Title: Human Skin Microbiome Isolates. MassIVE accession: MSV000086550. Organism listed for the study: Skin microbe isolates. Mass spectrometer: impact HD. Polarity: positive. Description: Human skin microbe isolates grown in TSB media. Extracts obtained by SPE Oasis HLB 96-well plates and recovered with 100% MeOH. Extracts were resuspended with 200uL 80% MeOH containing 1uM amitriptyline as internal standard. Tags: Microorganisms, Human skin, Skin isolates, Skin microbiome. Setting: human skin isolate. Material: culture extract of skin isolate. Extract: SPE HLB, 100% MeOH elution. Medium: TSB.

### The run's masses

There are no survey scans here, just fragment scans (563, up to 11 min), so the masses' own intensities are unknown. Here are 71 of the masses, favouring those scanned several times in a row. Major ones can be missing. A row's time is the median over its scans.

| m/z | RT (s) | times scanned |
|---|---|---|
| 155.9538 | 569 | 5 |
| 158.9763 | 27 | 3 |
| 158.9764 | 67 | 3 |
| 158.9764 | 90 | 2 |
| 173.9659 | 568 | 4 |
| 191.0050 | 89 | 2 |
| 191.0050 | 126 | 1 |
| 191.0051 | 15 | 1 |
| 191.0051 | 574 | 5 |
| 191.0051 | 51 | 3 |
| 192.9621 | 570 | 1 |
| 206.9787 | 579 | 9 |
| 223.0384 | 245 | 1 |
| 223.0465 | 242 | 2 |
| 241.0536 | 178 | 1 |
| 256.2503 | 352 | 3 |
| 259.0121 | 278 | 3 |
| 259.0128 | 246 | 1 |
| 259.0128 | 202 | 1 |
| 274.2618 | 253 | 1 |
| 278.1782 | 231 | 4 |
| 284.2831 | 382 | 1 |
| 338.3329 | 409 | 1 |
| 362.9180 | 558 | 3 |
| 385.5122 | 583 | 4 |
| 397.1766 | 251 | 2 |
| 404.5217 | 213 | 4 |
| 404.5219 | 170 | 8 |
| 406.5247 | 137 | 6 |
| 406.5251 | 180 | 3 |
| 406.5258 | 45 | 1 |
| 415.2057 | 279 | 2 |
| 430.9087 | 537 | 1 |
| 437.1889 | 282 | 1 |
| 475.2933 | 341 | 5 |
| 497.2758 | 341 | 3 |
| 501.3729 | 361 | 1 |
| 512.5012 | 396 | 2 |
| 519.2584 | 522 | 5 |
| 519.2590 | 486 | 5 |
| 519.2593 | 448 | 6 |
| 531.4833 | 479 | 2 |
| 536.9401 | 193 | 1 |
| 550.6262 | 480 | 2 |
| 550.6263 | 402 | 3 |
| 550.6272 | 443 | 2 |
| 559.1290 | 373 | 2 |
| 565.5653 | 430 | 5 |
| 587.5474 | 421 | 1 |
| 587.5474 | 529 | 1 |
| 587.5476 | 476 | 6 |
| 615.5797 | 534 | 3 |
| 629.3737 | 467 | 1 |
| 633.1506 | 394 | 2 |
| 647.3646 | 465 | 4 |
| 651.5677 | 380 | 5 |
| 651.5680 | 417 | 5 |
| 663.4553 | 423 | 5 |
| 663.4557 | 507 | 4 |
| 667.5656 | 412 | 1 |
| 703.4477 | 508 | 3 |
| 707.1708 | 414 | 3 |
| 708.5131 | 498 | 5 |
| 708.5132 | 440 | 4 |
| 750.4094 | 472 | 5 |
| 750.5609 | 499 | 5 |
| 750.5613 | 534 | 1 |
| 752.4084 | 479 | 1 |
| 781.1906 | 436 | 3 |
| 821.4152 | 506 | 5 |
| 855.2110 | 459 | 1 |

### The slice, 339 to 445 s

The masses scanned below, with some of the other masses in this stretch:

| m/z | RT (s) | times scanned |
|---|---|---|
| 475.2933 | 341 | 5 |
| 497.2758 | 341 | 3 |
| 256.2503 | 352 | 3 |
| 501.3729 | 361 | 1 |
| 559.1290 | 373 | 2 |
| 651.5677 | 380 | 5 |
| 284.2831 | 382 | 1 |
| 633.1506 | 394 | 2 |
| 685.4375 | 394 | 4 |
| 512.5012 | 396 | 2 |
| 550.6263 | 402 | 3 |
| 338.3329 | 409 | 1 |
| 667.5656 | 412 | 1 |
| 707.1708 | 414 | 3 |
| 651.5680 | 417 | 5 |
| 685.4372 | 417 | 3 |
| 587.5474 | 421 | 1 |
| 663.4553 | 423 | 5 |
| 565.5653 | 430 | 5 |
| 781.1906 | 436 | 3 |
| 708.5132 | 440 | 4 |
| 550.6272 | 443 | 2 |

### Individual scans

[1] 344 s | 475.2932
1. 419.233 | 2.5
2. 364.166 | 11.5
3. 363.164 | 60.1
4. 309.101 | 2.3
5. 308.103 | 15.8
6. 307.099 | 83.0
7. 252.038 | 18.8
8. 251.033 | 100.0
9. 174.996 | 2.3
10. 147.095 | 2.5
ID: Ion formula probably C26H35N8O+. This ion alone may not settle the call. Much of the strong signal is not assigned to this ion.

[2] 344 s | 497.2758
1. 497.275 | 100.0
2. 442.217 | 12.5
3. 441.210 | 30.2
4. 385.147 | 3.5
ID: Ion formula probably C26H34N8NaO+. This scan alone may not settle the call.

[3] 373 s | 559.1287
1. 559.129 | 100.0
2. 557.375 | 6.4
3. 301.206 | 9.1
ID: Ion formula probably C26H25ClN6NaO3S+. This scan alone may not settle the call.

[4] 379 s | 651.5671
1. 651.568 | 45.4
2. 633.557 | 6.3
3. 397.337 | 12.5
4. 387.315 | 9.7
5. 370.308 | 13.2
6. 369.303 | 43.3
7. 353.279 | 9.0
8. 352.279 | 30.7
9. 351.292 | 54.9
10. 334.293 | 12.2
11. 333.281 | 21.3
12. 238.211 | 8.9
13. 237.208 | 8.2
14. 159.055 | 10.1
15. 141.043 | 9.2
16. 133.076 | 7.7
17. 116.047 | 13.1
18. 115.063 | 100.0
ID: Tentative formulas, best first: C39H75N2O5+ 0.61. The first would be C39H74N2O5 as [M+H]+. Assuming C39H75N2O5+: assigned product ions: 633.557 C39H73N2O4+, 353.279 C20H37N2O3+, 159.055 C9H7N2O+, 133.076 C8H9N2+. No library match.

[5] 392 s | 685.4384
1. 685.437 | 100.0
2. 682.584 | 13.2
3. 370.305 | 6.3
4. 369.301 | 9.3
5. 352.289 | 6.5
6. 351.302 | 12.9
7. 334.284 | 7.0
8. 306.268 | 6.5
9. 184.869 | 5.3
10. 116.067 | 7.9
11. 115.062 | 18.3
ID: Ion formula probably C42H63NaO4P+. This scan alone may not settle the call.

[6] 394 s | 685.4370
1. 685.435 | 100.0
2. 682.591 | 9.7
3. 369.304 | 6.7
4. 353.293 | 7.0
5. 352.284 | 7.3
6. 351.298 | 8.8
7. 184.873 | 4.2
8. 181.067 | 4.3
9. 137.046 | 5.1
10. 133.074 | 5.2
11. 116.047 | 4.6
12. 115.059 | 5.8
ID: Ion formula probably C42H63NaO4P+. This scan alone may not settle the call.

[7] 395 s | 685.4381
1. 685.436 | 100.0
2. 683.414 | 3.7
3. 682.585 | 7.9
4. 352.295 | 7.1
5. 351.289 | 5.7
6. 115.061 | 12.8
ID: Ion formula probably C42H63NaO4P+. This scan alone may not settle the call.

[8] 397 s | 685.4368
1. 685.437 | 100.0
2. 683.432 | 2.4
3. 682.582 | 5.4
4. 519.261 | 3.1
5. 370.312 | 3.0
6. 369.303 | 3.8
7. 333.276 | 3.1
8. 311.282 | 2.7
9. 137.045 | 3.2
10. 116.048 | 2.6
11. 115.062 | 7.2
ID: Ion formula probably C42H63NaO4P+. This scan alone may not settle the call.

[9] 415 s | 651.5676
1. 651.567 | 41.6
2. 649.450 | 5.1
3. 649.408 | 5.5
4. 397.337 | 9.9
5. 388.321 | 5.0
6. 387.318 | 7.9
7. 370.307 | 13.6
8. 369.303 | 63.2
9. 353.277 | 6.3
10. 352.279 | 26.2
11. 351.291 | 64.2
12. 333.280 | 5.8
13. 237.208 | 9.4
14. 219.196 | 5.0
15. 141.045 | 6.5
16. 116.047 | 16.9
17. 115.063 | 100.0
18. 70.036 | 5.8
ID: Tentative formulas, best first: C39H75N2O5+ 0.15. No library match.

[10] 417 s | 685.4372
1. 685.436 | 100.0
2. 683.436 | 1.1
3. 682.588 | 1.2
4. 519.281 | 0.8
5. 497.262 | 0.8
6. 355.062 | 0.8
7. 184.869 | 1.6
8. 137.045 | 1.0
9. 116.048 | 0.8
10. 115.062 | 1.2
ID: Composition C42H63NaO4P+; not identified further. This ion alone may not settle the call.

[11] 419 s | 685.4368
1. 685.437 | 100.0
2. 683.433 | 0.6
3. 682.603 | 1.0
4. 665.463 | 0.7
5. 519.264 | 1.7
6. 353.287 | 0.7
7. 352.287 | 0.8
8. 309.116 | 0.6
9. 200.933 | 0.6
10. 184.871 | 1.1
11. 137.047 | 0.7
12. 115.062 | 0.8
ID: Composition C42H63NaO4P+; not identified further. This ion alone may not settle the call.

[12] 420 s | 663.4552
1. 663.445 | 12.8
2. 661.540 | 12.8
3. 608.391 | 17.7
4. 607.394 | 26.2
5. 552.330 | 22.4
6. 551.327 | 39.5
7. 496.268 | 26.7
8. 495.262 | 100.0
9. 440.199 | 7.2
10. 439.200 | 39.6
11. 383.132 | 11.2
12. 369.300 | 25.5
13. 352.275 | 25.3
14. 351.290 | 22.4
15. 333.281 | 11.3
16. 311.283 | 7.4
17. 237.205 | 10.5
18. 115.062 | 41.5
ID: Composition C42H64O4P+; not identified further. This scan alone may not settle the call.

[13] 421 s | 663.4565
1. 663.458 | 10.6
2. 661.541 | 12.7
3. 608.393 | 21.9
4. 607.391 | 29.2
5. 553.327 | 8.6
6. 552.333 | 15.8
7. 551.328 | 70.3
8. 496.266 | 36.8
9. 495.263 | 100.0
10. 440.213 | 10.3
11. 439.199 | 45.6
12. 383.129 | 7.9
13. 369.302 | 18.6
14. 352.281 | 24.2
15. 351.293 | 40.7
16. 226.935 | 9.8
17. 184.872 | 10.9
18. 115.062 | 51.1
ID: Composition C42H64O4P+; not identified further.

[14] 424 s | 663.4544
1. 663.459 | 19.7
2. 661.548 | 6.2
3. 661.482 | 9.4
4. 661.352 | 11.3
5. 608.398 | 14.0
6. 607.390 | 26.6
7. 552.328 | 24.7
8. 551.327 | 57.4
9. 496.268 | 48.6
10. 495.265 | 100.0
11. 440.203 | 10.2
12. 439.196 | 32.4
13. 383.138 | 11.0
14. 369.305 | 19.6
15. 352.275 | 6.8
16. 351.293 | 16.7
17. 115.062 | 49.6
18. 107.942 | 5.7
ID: Composition C42H64O4P+; not identified further. This scan alone may not settle the call.

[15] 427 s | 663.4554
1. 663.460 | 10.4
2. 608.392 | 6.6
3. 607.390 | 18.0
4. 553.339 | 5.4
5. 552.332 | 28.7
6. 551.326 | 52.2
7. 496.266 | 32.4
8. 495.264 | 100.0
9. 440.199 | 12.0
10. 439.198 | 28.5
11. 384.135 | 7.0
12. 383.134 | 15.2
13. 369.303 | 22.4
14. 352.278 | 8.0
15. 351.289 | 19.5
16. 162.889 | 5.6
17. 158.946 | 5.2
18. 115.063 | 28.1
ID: Composition C42H64O4P+; not identified further. This scan alone may not settle the call.

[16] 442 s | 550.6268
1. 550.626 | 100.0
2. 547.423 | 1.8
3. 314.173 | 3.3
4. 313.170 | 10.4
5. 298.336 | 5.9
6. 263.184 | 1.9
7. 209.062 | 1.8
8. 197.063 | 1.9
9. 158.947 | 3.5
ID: Likely inorganic or metal-containing ion. This scan alone may not settle the call.

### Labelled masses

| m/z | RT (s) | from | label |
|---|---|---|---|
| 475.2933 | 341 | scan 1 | tentatively C26H35N8O+ (the spectrum may be mixed) |
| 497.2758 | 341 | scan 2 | tentatively C26H34N8NaO+ |
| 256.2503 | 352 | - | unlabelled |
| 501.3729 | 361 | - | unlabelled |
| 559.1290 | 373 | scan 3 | tentatively C26H25ClN6NaO3S+ |
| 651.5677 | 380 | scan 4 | unlabelled |
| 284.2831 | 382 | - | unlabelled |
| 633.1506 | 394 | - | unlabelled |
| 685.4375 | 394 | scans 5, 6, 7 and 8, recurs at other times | tentatively C42H63NaO4P+ (perhaps background, or a peak's tail) |
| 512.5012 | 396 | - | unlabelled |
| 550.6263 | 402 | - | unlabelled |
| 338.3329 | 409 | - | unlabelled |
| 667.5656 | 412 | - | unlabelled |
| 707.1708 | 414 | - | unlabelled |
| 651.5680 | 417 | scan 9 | unlabelled |
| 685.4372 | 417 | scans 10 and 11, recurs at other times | probably C42H63NaO4P+ (perhaps background, or a peak's tail) |
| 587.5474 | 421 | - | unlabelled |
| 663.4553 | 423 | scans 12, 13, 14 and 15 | probably C42H64O4P+ |
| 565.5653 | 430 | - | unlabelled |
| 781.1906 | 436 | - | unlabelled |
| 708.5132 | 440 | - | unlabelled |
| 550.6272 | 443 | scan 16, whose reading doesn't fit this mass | unlabelled |